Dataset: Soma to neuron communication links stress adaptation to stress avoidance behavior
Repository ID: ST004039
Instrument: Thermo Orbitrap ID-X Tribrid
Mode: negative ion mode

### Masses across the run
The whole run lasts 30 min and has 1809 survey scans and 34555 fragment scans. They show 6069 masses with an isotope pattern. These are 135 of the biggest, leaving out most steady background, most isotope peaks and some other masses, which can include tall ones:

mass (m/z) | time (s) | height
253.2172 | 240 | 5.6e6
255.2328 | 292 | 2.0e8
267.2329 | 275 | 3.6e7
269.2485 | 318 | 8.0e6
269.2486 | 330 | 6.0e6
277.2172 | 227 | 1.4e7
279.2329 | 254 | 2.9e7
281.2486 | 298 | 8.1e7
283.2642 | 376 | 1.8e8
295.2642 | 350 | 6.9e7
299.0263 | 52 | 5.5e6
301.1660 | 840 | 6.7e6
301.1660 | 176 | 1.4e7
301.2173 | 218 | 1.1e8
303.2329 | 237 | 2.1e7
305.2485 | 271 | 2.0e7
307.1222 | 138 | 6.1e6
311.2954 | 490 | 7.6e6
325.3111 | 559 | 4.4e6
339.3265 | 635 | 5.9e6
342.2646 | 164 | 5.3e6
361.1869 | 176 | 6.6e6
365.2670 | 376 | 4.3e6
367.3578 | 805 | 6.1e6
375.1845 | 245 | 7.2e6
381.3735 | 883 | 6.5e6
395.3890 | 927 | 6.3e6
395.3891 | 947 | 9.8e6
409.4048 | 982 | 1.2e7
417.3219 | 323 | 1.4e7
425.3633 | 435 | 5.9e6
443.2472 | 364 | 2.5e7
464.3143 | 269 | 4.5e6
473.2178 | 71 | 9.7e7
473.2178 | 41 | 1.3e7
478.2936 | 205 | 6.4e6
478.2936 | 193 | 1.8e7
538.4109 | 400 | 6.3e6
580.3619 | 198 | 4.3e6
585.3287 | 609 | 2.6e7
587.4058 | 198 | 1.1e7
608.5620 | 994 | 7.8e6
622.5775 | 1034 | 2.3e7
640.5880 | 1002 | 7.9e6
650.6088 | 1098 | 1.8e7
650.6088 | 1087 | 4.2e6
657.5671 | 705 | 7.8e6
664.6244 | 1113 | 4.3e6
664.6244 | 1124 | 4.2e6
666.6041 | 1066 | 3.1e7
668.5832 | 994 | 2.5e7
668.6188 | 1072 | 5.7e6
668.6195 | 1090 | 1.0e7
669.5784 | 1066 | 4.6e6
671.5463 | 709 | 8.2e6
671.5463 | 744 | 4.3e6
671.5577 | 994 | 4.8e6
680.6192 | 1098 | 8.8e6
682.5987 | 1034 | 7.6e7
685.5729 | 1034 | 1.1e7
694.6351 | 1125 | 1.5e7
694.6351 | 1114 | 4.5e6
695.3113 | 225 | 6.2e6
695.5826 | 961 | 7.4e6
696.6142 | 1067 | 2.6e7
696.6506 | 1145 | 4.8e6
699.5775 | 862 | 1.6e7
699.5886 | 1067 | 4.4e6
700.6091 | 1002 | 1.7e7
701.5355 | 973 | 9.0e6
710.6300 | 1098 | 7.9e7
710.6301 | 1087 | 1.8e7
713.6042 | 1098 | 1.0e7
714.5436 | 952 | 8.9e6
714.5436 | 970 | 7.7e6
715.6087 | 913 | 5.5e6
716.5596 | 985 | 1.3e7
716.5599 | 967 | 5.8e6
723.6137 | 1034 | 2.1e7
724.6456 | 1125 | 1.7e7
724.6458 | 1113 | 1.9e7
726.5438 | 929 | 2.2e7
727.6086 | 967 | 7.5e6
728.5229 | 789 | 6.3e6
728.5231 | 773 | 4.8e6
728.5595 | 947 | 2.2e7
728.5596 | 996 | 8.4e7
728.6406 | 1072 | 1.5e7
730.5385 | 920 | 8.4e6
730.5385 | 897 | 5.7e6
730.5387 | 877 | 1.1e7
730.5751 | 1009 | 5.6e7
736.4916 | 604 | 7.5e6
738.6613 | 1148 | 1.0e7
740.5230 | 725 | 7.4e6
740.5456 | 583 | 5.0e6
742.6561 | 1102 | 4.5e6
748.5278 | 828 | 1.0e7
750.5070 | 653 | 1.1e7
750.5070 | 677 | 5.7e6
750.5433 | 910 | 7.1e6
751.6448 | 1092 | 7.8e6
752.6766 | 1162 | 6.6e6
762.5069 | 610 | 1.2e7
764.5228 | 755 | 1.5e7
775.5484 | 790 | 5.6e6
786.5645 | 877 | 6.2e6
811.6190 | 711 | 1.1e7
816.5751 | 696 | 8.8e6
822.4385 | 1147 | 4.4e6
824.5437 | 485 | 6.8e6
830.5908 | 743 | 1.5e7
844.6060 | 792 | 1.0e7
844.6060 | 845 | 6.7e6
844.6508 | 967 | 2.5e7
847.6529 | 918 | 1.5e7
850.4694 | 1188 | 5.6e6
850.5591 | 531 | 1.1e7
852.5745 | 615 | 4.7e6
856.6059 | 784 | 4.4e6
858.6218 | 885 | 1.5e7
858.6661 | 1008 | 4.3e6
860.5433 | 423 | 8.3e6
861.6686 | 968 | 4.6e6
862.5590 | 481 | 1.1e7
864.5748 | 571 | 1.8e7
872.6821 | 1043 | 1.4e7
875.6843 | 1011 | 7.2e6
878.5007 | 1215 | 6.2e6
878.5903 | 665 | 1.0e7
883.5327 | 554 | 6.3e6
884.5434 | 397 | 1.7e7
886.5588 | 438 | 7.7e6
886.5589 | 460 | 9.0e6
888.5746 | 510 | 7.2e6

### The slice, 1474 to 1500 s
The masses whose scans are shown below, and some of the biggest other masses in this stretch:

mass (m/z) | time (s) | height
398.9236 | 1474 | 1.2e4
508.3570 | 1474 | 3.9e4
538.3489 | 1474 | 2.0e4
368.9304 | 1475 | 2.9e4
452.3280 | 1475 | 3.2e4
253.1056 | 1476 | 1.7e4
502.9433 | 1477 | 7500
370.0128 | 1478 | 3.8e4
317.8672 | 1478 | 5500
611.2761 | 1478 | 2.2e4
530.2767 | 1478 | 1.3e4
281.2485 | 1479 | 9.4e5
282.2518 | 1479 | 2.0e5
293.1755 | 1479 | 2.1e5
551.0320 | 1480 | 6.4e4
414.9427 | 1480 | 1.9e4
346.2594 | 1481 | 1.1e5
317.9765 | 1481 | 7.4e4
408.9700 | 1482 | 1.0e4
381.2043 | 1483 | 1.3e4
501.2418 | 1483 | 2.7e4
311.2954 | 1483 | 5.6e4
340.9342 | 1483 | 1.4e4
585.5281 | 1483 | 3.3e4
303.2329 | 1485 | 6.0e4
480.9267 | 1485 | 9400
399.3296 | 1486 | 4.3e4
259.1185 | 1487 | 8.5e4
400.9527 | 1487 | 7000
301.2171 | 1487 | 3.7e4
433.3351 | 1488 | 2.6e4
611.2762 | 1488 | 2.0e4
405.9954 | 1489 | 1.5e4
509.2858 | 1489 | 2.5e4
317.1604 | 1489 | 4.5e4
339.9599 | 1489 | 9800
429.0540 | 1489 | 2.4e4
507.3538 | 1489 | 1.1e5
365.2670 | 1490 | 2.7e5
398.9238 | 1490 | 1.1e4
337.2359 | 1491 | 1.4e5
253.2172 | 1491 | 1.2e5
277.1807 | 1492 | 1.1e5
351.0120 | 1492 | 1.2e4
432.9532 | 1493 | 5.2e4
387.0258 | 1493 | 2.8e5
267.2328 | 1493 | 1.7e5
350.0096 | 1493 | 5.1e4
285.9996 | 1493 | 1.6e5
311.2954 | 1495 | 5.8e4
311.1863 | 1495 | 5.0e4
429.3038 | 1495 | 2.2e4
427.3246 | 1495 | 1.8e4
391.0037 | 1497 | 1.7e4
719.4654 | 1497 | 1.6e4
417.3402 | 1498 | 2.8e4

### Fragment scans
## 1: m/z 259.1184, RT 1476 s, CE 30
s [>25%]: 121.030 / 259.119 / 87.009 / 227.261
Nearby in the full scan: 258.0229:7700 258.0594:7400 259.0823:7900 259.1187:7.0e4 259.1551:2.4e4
Composition C12H19O6-; not identified further.
Peak formulas, by exact mass: 259.119: precursor | 121.030: C7H5O2- | 87.009: C3H3O3- (C9H16O3 lost)

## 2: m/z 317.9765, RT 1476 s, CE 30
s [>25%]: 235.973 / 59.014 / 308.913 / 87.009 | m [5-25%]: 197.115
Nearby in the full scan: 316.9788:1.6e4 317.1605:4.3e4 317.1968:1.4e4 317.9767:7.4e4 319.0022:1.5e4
Reads as salt cluster ion (C6H11NO8PNaK-). A better scan would help confirm this.

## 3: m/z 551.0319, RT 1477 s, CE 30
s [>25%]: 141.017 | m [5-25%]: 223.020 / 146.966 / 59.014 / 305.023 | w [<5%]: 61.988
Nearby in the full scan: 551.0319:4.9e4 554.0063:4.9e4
Reads as salt cluster ion (C14H21O14Na6-).

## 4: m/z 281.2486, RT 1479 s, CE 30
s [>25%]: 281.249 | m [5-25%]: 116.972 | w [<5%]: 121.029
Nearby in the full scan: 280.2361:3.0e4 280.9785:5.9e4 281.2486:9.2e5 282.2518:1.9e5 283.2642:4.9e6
Best ion formula, uncertain: C18H33O2-. A better scan would help confirm this.

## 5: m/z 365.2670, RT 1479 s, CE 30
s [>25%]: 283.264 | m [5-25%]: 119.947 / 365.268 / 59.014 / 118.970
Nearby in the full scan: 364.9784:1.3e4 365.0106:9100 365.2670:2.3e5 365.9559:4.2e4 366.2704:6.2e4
Best ion formula, uncertain: C20H38NaO4-. This ion alone may not settle the call.
Peak formulas, by exact mass: 365.268: precursor | 283.264: C18H35O2- (C2H3NaO2 lost) | 59.014: C2H3O2-

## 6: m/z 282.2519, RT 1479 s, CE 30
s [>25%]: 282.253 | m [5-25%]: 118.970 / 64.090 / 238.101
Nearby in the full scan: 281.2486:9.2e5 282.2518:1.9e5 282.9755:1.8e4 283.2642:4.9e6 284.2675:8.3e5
Best ion formula, uncertain: C18H33O2-. What was isolated is the M+1 isotope of that ion.

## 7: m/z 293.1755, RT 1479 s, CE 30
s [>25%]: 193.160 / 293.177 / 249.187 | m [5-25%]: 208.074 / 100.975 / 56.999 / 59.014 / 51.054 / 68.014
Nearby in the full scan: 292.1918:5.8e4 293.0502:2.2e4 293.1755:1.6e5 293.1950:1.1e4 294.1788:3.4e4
Ion C17H25O4-, likely [M-H]- of C17H26O4; structure open.
Peak formulas, by exact mass: 293.177: precursor | 249.187: C16H25O2- (CO2 lost) | 208.074: C11H12O4-• | 193.160: C13H21O- (C4H4O3 lost) | 59.014: C2H3O2- | 56.999: C2HO2-

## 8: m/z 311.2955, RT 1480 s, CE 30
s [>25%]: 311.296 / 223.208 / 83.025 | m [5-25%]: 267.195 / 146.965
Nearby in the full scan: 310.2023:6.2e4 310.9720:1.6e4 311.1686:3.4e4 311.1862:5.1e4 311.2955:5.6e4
Best ion formula, uncertain: C20H39O2-. The spectrum may be mixed.

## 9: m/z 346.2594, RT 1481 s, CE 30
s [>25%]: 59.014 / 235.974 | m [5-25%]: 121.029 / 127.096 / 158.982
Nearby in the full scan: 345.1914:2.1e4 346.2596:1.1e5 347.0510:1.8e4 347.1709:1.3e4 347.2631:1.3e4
Composition C18H36NO5-; not identified further.
Structure candidates for C16H33NO3 [M+CH3COO]-, most likely first: Lauryl diethanolamide, CCCCCCCCCCCC(=O)N(CCO)CCO: 28% | N-[2-(2-hydroxyethoxy)ethyl]dodecanamide, CCCCCCCCCCCC(=O)NCCOCCO: 4% | none of these: 68%
Peak formulas, by exact mass: 121.029: C7H5O2- | 59.014: C2H3O2-

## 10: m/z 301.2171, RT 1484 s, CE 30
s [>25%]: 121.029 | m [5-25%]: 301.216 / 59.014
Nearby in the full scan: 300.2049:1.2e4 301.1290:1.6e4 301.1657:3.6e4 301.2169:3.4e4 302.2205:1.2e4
Ion C20H29O2-, likely [M-H]- of C20H30O2; structure open.
Peak formulas, by exact mass: 301.216: precursor | 121.029: C7H5O2- (C13H24 lost) | 59.014: C2H3O2-

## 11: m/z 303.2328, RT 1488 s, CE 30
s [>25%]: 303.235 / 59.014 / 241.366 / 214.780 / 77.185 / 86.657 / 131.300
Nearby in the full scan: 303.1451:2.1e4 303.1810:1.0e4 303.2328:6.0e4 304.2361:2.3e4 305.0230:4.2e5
Composition C20H31O2-; not identified further. A better scan would help confirm this. Much of the strong signal is not assigned to this ion. The spectrum may be mixed.

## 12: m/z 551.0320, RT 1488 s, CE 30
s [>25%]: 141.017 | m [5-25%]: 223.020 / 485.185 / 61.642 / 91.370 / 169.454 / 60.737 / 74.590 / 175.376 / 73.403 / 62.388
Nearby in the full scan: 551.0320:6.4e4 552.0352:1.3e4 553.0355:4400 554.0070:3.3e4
Reads as salt cluster ion (C14H21O14Na6-). A better scan would help confirm this.

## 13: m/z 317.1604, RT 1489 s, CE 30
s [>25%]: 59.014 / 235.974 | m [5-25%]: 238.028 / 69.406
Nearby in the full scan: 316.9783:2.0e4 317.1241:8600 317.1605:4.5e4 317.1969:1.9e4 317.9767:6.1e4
Best ion formula, uncertain: C15H25O7-. The spectrum may be mixed.
Peak formulas, by exact mass: 59.014: C2H3O2-

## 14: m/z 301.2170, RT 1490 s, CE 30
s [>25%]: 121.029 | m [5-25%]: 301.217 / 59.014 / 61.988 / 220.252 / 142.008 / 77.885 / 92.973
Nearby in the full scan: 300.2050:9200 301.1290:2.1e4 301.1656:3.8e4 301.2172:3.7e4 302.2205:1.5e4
Composition C20H29O2-; not identified further. A better scan would help confirm this. The spectrum may be mixed.
Peak formulas, by exact mass: 301.217: precursor | 121.029: C7H5O2- (C13H24 lost) | 59.014: C2H3O2-

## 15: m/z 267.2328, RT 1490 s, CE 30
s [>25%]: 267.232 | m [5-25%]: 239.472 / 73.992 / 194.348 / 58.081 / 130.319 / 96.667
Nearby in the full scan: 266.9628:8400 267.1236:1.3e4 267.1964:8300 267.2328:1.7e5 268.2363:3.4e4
Best ion formula, uncertain: C17H31O2-. A better scan would help confirm this.

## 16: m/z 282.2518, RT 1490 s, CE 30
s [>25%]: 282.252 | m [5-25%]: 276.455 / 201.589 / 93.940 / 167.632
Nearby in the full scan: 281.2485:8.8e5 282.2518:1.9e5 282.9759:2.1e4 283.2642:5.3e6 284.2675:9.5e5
Best ion formula, uncertain: C18H33O2-. What was isolated is the M+1 isotope of that ion.

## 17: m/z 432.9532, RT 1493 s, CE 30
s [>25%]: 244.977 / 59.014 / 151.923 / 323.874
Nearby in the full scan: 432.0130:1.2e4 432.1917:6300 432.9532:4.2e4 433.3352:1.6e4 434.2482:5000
Likely inorganic or metal-containing ion.

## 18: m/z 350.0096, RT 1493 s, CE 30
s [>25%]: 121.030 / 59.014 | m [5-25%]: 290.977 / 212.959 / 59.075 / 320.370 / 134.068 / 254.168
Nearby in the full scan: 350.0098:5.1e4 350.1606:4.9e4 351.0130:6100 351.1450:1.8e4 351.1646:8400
Ranked ion formulas (unconfirmed): C13H10N3O5P2-, score 0.13. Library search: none. The spectrum may be mixed.

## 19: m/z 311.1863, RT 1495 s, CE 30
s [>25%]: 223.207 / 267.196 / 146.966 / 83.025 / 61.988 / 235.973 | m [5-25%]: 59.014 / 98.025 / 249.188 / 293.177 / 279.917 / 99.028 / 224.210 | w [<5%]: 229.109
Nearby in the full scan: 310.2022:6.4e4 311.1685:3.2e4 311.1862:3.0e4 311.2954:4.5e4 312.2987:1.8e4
Best ion formula, uncertain: C17H27O5-. The spectrum may be mixed.
Peak formulas, by exact mass: 267.196: C16H27O3- (CO2 lost) | 229.109: C11H17O5- (C6H10 lost) | 223.207: C15H27O- (C2O4 lost) | 59.014: C2H3O2-

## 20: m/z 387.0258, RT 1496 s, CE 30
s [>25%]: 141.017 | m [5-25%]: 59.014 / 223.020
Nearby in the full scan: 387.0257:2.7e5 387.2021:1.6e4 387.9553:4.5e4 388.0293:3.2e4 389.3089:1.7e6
Reads as salt cluster ion (C10H15O10Na4-).

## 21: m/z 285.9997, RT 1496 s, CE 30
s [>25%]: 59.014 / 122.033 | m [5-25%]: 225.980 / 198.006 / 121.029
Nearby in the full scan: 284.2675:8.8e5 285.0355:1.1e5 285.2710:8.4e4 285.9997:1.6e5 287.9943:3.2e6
Neutral losses: C2H4O2 to 225.980. Ranked ion formulas (unconfirmed): C7H10Cl2N3O5-, score 0.12. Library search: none.

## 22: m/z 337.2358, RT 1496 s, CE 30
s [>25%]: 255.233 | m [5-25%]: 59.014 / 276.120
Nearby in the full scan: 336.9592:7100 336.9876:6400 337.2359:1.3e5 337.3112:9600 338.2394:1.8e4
Best ion formula, uncertain: C18H34NaO4-. This ion alone may not settle the call.
Peak formulas, by exact mass: 255.233: C16H31O2- (C2H3NaO2 lost) | 59.014: C2H3O2-

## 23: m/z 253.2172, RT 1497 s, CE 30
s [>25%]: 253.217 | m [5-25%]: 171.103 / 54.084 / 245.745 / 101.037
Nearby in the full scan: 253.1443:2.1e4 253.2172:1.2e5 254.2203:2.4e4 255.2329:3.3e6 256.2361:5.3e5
Best ion formula, uncertain: C16H29O2-. A better scan would help confirm this.

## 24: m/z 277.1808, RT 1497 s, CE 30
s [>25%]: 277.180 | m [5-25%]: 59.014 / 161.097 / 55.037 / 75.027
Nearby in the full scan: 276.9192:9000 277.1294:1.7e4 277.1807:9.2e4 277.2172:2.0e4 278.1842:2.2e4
Ion C17H25O3-, likely [M-H]- of C17H26O3; structure open.
Peak formulas, by exact mass: 277.180: precursor | 161.097: C11H13O- (C6H12O2 lost) | 59.014: C2H3O2-

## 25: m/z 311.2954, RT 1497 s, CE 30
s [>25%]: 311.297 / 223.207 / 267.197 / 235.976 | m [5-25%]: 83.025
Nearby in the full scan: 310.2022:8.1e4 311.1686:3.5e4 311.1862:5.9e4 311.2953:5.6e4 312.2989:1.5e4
Ion C20H39O2-, likely [M-H]- of C20H40O2; structure open. The spectrum may be mixed.

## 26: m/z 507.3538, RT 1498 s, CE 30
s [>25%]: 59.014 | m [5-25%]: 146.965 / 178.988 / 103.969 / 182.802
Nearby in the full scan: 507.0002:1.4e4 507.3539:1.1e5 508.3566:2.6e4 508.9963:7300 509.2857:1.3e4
Ranked ion formulas (unconfirmed): C26H51O9-, score 0.13. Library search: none.

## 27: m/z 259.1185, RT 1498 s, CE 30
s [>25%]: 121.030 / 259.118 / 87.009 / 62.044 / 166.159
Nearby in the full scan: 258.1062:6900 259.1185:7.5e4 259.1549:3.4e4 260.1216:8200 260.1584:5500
Best ion formula, uncertain: C12H19O6-.
Peak formulas, by exact mass: 259.118: precursor | 121.030: C7H5O2- | 87.009: C3H3O3- (C9H16O3 lost)

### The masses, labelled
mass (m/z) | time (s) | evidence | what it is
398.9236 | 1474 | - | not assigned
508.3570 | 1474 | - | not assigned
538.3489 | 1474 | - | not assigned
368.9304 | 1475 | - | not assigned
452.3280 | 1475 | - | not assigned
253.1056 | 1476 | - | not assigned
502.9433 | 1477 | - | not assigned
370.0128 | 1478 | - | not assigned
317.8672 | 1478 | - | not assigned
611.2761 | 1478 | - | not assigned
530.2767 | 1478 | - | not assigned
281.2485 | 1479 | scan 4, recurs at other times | tentatively C18H33O2- (perhaps background, or a peak's tail)
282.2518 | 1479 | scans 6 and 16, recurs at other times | perhaps an isotope peak of C18H33O2- (perhaps background, or a peak's tail)
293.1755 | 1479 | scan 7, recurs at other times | probably C17H26O4 [M-H]- (perhaps background, or a peak's tail)
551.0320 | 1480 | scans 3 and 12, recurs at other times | probably a salt cluster ion (perhaps background, or a peak's tail)
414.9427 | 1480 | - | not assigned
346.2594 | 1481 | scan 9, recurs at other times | C18H36NO5- (perhaps background, or a peak's tail)
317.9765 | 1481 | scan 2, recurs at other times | probably a salt cluster ion (perhaps background, or a peak's tail)
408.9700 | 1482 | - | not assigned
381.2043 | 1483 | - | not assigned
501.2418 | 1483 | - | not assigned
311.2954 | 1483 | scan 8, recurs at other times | tentatively C20H39O2- (the spectrum may be mixed) (perhaps background, or a peak's tail)
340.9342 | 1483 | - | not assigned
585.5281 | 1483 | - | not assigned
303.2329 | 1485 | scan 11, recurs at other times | probably C20H31O2- (the spectrum may be mixed) (perhaps background, or a peak's tail)
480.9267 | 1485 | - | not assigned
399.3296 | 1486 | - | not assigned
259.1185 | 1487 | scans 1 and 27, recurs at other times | C12H19O6- (perhaps background, or a peak's tail)
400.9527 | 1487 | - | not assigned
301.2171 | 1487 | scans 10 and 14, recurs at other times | probably C20H30O2 [M-H]- (perhaps background, or a peak's tail)
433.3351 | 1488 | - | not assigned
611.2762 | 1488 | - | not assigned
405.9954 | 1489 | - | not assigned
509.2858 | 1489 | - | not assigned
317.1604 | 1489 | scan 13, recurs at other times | tentatively C15H25O7- (the spectrum may be mixed) (perhaps background, or a peak's tail)
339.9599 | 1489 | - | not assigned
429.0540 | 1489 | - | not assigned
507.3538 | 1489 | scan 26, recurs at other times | not assigned (perhaps background, or a peak's tail)
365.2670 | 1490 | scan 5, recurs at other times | tentatively C20H38NaO4- (perhaps background, or a peak's tail)
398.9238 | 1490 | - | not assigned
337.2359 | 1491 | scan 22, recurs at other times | tentatively C18H34NaO4- (perhaps background, or a peak's tail)
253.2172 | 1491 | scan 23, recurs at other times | tentatively C16H29O2- (perhaps background, or a peak's tail)
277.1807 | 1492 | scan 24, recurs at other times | probably C17H26O3 [M-H]- (perhaps background, or a peak's tail)
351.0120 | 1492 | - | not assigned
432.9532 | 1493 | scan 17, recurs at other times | probably an inorganic or metal-containing ion (perhaps background, or a peak's tail)
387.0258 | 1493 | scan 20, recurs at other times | probably a salt cluster ion (perhaps background, or a peak's tail)
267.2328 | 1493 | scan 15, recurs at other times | tentatively C17H31O2- (perhaps background, or a peak's tail)
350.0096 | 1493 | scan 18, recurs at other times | not assigned (perhaps background, or a peak's tail)
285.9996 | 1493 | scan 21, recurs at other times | not assigned (perhaps background, or a peak's tail)
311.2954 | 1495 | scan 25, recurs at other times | probably C20H40O2 [M-H]- (the spectrum may be mixed) (perhaps background, or a peak's tail)
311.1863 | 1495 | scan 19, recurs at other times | tentatively C17H27O5- (the spectrum may be mixed) (perhaps background, or a peak's tail)
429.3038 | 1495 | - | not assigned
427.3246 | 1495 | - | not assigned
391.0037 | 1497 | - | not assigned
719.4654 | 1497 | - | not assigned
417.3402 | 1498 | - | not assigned